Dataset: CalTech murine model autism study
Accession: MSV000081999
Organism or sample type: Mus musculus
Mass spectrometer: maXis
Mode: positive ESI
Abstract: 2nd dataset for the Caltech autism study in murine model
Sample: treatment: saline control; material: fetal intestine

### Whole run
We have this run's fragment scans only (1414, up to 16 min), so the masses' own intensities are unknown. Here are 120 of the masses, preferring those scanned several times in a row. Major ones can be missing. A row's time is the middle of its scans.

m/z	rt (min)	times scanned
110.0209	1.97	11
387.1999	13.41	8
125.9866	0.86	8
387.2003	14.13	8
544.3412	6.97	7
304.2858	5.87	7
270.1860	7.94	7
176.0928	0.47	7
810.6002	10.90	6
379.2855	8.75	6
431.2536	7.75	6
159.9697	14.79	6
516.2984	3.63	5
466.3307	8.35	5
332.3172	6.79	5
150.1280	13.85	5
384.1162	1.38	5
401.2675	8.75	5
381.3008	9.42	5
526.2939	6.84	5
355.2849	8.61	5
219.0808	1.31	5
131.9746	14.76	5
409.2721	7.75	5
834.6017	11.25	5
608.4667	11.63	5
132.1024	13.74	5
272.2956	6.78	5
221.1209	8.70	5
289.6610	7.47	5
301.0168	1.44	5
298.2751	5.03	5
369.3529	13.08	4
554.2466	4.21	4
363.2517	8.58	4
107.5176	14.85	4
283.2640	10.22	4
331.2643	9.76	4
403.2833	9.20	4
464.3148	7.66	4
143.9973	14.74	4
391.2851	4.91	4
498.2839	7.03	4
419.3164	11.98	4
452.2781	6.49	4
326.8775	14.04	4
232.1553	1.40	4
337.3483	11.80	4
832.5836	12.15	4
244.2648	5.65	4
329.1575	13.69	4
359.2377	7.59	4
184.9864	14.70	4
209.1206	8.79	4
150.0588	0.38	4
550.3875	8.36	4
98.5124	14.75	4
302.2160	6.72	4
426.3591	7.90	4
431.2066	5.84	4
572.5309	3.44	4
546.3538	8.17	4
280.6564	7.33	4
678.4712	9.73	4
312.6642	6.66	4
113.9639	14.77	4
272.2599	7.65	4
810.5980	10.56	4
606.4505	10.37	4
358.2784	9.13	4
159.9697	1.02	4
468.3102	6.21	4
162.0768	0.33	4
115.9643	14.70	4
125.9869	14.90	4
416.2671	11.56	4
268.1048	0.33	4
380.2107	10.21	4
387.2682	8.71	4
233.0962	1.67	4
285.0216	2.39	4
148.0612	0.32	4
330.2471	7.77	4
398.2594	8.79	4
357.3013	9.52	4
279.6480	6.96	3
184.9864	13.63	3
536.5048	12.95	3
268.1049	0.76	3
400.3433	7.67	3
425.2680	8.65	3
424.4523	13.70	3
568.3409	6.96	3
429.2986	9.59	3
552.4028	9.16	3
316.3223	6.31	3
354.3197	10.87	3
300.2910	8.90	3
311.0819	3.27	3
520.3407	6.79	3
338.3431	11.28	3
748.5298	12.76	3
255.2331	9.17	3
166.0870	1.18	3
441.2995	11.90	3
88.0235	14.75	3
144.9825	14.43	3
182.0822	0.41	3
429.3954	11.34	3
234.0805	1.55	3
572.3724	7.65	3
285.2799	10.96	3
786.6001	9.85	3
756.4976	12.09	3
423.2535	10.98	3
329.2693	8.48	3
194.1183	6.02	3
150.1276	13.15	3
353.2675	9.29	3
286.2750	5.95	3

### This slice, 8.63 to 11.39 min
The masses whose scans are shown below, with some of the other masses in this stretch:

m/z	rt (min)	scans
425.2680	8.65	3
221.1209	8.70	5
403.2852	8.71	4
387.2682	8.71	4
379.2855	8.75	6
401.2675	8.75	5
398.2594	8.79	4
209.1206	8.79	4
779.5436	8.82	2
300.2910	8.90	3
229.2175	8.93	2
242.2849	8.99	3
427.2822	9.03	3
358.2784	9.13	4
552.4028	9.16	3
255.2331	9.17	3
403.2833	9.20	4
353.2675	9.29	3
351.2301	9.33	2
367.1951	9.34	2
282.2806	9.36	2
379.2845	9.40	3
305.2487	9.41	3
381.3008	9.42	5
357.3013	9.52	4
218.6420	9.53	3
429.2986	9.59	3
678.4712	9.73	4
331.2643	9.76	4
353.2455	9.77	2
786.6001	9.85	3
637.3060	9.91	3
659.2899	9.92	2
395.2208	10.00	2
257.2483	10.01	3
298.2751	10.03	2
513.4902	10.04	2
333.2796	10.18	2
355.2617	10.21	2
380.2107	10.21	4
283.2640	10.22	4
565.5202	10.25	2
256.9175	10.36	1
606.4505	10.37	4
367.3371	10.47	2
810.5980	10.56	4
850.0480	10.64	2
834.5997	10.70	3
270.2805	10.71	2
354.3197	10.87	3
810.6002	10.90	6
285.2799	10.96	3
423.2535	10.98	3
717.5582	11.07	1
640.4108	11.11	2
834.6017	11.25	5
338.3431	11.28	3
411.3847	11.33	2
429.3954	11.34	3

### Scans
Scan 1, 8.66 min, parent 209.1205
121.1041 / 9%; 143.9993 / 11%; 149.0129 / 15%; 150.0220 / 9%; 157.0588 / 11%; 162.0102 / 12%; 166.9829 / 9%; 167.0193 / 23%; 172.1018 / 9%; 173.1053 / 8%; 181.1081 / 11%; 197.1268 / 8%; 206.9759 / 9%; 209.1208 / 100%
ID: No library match. No formula scored well.

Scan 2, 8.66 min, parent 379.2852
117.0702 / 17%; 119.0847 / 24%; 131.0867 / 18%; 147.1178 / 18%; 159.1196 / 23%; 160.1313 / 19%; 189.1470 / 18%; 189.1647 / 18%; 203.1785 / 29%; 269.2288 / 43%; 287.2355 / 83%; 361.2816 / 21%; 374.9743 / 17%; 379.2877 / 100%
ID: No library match. No formula scored well. Fragments with one fitting formula: 147.1178 C11H15+, 117.0702 C9H9+.

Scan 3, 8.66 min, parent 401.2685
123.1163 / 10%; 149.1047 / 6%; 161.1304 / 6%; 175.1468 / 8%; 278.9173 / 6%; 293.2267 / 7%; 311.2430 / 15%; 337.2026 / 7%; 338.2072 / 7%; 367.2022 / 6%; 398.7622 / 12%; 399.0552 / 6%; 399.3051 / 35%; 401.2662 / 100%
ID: Best ion formula, uncertain: C23H38NaO4+. Another ion of the same compound would help confirm this.

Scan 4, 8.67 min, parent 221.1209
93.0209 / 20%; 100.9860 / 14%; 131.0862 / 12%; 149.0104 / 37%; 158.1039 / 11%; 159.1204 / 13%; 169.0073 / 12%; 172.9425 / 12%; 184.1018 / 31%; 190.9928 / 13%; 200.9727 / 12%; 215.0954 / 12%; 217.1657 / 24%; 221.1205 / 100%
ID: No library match. No formula scored well.

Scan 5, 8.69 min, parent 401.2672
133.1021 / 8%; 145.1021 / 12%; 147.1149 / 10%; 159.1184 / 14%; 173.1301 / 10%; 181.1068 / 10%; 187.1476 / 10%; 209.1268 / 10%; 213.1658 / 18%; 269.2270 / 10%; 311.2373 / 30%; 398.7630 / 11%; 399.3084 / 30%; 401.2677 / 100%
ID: Best ion formula, uncertain: C23H38NaO4+.

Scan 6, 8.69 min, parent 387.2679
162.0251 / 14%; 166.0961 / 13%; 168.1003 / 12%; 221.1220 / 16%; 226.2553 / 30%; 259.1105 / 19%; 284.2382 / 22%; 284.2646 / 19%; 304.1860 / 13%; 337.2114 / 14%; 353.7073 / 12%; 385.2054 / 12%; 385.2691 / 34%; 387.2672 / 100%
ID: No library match. No formula scored well.

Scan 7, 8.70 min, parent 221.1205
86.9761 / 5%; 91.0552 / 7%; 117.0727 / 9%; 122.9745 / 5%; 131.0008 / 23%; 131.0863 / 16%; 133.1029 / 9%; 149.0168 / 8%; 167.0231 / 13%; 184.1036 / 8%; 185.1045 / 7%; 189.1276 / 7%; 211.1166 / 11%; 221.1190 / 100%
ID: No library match. No formula scored well.

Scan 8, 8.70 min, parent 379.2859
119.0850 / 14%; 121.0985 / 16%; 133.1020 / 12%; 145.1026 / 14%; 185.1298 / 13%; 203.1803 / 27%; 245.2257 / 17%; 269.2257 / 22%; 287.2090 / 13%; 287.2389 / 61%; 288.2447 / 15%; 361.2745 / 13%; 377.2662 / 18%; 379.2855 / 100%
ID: Best ion formula, uncertain: C23H39O4+. This scan alone may not settle the call.

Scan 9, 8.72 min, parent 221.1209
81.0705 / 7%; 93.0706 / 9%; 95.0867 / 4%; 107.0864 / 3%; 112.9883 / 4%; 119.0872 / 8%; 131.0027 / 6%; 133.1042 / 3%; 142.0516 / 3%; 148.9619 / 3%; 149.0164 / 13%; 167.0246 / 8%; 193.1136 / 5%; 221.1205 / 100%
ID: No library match. No formula scored well.

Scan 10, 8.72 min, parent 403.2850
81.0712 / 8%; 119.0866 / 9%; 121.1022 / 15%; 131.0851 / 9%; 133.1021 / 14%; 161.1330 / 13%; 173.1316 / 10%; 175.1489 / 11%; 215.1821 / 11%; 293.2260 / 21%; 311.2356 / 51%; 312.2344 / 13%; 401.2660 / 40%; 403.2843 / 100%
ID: Ion formula C25H39O4+; adduct and structure open.

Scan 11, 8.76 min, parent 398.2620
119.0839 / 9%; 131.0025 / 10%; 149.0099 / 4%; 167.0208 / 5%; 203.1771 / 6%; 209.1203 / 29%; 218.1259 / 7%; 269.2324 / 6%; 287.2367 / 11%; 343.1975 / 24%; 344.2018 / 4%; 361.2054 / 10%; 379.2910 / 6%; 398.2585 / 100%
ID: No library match. No formula scored well.

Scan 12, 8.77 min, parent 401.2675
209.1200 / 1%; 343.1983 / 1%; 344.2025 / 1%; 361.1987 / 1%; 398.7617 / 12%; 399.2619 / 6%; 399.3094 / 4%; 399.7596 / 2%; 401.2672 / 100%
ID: Best ion formula, uncertain: C23H38NaO4+. Another ion of the same compound would help confirm this.

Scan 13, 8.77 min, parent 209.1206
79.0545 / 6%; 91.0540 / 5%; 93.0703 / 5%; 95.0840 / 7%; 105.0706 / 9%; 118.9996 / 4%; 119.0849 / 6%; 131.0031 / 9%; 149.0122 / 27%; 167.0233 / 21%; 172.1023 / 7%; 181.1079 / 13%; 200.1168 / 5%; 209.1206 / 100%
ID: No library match. No formula scored well.

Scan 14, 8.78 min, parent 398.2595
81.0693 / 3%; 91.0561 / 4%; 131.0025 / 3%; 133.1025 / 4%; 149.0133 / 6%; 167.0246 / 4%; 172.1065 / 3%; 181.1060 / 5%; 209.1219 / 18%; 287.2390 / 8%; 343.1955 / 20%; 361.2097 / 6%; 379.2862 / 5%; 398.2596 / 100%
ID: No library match. No formula scored well. Fragments with one fitting formula: 81.0693 C6H9+.

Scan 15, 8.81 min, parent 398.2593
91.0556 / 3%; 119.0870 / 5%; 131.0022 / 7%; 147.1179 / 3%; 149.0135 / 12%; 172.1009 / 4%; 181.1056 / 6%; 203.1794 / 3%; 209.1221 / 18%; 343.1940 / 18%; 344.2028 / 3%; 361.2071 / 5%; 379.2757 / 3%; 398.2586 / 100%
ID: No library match. No formula scored well. Fragments with one fitting formula: 147.1179 C11H15+.

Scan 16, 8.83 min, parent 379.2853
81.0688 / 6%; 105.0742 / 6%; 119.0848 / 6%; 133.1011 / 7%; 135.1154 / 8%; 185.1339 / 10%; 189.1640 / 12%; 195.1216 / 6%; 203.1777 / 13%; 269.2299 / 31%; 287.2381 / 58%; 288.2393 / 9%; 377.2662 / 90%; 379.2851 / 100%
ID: Ion formula C23H39O4+; adduct and structure open. This scan alone may not settle the call.

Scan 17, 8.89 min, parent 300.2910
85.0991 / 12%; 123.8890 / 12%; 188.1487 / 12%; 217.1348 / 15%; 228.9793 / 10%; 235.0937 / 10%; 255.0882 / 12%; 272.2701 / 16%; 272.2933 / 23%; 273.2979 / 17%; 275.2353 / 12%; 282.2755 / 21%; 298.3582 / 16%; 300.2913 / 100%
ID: Best ion formula, uncertain: C18H38NO2+. Much of the strong signal is not assigned to this ion.

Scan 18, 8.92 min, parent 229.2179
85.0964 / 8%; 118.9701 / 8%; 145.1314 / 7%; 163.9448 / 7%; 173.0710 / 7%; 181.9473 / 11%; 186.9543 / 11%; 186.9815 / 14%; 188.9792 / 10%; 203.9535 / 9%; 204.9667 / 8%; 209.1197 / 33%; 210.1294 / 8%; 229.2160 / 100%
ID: Best ion formula, uncertain: C14H29O2+. This scan alone may not settle the call.

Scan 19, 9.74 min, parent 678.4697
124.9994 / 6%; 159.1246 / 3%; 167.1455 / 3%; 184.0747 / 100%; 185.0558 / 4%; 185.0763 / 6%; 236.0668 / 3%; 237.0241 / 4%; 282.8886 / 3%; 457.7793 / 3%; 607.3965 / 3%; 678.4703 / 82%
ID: Best ion formula, uncertain: C35H69NO9P+. This scan alone may not settle the call. Estimated probability 0.79.
Peaks: 124.9994 C2H6O4P+; 184.0747 C5H15NO4P+; 678.4703 C35H69NO9P+ (precursor)

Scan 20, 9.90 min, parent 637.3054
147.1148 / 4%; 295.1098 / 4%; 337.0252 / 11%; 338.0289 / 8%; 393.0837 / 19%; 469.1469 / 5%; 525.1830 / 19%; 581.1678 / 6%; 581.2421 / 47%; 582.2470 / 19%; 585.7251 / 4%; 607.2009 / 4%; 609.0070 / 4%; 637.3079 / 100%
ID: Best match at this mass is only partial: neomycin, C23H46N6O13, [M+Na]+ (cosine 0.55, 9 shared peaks). No formula scored well. Mass differences fit C4H8 to 581.2421.

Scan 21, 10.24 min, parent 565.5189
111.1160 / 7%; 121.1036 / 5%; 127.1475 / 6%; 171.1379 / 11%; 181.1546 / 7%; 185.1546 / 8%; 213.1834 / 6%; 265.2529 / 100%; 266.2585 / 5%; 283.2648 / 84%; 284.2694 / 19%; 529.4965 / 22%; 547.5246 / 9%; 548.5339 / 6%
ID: Ion formula C36H69O4+; adduct and structure open. This scan alone may not settle the call. Estimated probability 0.94.
Peaks: 127.1475 C9H19+; 171.1379 C10H19O2+; 185.1546 C11H21O2+; 265.2529 C18H33O+; 283.2648 C18H35O2+

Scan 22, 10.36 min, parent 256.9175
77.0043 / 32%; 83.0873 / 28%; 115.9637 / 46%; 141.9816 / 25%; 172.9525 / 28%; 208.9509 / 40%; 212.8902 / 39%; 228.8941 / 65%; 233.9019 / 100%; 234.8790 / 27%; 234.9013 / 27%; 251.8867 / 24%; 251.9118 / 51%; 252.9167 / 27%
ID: Likely inorganic or metal-containing ion. Estimated probability 0.65.

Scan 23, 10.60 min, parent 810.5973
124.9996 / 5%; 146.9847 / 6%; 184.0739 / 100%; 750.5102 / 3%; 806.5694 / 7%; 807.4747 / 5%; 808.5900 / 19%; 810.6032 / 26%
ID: C46H85NO8P+; most likely C46H84NO8P as [M+H]+. No structure assigned. Estimated probability 0.90.
Peaks: 124.9996 C2H6O4P+; 146.9847 C4H4O4P+; 184.0739 C5H15NO4P+; 810.6032 C46H85NO8P+ (precursor)

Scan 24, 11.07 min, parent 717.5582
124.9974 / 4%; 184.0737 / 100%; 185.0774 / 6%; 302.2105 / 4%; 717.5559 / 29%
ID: Best ion formula, uncertain: C39H78N2O7P+.
Peaks: 184.0737 C5H15NO4P+; 717.5559 C39H78N2O7P+ (precursor)

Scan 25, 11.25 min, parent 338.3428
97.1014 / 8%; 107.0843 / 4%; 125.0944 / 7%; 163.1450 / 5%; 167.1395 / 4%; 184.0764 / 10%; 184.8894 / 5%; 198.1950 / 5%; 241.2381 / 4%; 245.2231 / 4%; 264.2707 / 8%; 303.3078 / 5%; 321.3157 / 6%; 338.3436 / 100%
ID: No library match. No formula scored well. Mass differences fit NH3 to 321.3157. Fragments with one fitting formula: 97.1014 C7H13+.

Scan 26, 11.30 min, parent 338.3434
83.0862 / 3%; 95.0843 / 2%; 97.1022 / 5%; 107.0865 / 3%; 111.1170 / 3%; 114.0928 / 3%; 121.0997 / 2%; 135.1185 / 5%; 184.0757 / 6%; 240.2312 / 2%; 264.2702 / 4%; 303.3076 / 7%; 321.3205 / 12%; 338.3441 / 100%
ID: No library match. No formula scored well. Mass differences fit H2O + NH3 to 303.3076. Fragments with one fitting formula: 111.1170 C8H15+, 107.0865 C8H11+, 97.1022 C7H13+, 83.0862 C6H11+.

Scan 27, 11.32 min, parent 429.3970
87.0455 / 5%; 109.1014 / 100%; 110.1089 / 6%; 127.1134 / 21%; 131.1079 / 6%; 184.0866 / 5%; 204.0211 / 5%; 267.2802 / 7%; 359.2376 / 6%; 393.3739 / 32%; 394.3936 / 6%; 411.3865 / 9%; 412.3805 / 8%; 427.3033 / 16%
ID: Best ion formula, uncertain: C26H53O4+. This scan alone may not settle the call. Estimated probability 0.76.
Peaks: 109.1014 C8H13+; 131.1079 C7H15O2+; 393.3739 C26H49O2+ loss of 2 H2O

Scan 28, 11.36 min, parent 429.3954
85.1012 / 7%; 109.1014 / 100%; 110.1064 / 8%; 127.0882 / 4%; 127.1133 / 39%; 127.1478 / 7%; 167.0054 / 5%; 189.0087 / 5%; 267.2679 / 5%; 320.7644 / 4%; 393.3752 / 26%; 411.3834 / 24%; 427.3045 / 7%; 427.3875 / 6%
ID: Best ion formula, uncertain: C26H53O4+. This scan alone may not settle the call. Estimated probability 0.82.
Peaks: 85.1012 C6H13+; 109.1014 C8H13+; 127.1478 C9H19+; 267.2679 C18H35O+ loss of C8H18O3; 393.3752 C26H49O2+ loss of 2 H2O; 411.3834 C26H51O3+ loss of H2O

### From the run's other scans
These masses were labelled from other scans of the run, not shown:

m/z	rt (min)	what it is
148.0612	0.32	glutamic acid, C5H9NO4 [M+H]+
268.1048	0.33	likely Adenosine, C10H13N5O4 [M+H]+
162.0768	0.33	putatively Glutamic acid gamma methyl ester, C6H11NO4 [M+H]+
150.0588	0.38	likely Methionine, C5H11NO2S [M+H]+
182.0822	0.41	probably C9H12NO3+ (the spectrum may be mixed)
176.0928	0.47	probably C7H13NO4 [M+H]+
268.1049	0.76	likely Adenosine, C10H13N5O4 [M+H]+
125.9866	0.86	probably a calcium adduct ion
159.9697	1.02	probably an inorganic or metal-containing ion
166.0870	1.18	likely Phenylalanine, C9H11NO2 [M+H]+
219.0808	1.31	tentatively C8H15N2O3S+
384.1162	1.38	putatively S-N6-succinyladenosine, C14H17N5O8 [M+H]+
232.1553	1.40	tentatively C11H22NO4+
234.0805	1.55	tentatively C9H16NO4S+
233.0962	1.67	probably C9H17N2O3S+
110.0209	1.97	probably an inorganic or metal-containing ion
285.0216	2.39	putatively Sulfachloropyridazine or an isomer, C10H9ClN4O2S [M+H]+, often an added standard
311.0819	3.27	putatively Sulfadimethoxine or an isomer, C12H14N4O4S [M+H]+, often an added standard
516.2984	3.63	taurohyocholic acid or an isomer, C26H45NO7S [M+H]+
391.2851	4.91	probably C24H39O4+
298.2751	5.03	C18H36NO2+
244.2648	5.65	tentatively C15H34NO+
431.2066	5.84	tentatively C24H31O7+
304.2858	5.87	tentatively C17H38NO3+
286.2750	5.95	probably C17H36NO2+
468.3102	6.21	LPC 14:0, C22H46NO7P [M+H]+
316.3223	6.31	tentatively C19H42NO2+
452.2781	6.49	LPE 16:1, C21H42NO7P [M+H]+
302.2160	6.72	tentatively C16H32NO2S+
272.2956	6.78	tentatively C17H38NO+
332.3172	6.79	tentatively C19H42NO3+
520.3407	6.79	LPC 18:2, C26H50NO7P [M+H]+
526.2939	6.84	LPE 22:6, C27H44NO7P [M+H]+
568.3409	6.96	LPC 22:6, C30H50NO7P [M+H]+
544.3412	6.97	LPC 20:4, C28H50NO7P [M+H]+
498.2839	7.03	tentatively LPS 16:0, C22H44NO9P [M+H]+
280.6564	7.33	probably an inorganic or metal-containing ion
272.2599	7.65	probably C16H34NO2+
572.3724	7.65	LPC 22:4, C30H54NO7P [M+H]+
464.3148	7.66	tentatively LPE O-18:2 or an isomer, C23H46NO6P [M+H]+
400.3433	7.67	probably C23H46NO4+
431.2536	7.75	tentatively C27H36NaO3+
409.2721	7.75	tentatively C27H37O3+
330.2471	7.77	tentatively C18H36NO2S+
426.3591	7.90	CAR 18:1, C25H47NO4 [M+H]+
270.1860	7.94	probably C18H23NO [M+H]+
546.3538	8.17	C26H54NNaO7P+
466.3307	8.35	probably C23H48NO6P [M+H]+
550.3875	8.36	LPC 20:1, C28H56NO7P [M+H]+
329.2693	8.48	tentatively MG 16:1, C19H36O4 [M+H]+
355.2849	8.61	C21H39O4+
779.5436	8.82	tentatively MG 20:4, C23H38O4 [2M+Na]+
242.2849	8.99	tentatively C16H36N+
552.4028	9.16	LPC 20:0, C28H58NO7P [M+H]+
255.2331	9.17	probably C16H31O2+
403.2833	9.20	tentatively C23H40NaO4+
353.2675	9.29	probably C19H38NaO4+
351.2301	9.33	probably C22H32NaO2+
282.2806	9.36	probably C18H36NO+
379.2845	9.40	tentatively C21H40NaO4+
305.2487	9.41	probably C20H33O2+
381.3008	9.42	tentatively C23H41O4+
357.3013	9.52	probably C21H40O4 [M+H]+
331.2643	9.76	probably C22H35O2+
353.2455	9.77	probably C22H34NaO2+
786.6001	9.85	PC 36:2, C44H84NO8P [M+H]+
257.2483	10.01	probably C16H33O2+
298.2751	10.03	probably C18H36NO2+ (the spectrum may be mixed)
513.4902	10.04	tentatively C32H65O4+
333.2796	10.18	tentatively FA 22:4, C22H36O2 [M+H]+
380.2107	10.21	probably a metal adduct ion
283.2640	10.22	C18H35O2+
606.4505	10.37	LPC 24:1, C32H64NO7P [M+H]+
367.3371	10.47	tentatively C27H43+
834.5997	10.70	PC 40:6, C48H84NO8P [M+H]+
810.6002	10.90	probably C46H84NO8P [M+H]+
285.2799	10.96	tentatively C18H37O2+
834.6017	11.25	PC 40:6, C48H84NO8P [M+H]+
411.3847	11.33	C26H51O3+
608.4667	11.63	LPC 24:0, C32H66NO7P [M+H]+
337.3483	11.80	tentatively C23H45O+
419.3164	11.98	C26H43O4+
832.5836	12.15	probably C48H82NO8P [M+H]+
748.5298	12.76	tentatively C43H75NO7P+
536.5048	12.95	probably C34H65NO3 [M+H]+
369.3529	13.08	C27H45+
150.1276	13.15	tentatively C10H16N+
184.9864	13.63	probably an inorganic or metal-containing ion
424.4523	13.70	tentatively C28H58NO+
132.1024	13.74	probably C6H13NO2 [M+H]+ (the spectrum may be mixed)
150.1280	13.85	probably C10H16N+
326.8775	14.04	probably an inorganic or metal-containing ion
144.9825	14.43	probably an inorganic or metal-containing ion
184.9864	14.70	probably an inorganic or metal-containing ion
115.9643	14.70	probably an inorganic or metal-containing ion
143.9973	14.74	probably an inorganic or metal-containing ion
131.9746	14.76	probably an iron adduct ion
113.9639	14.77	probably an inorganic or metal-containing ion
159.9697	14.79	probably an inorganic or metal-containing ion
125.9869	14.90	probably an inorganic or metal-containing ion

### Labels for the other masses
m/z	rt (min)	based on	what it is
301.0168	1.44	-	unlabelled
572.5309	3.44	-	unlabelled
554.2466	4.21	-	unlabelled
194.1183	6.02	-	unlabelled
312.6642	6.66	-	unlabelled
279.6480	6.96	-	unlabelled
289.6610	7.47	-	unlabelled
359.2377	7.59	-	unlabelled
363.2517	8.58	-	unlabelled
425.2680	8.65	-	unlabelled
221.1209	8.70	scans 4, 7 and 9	unlabelled
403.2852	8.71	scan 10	probably C25H39O4+
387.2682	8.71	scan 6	unlabelled
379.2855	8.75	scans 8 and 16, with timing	probably [M+H]+ of the molecule that gives 779.5436 (tentatively MG 20:4)
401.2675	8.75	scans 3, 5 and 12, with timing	probably [M+Na]+ of the molecule that gives 779.5436 (tentatively MG 20:4)
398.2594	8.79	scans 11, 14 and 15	unlabelled
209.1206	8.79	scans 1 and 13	unlabelled
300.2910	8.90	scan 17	tentatively C18H38NO2+ (the spectrum may be mixed)
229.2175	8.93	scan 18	tentatively C14H29O2+
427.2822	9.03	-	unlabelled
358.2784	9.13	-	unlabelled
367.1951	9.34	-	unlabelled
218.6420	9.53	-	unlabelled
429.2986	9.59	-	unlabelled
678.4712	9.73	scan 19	tentatively C35H69NO9P+
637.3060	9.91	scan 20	unlabelled
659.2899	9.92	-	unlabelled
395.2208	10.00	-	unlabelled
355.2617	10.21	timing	probably [M+Na]+ of the molecule that gives 333.2796 (tentatively FA 22:4)
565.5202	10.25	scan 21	probably C36H69O4+
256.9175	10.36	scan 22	probably an inorganic or metal-containing ion
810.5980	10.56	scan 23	probably C46H84NO8P [M+H]+
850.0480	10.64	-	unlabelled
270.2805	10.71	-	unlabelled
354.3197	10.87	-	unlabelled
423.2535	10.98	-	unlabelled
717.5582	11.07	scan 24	tentatively C39H78N2O7P+
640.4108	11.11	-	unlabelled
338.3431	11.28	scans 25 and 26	unlabelled
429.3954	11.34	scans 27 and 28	tentatively C26H53O4+
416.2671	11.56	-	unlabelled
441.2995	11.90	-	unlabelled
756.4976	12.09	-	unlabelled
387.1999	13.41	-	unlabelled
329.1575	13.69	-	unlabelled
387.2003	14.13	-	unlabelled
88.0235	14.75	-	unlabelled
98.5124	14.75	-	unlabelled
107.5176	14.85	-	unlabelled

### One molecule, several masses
- At 8.82 min, 3 masses probably come from one molecule, tentatively MG 20:4 (C23H38O4): 779.5436 [2M+Na]+, 379.2855 [M+H]+ and 401.2675 [M+Na]+.
- At 10.18 min, 2 masses probably come from one molecule, tentatively FA 22:4 (C22H36O2): 333.2796 [M+H]+ and 355.2617 [M+Na]+.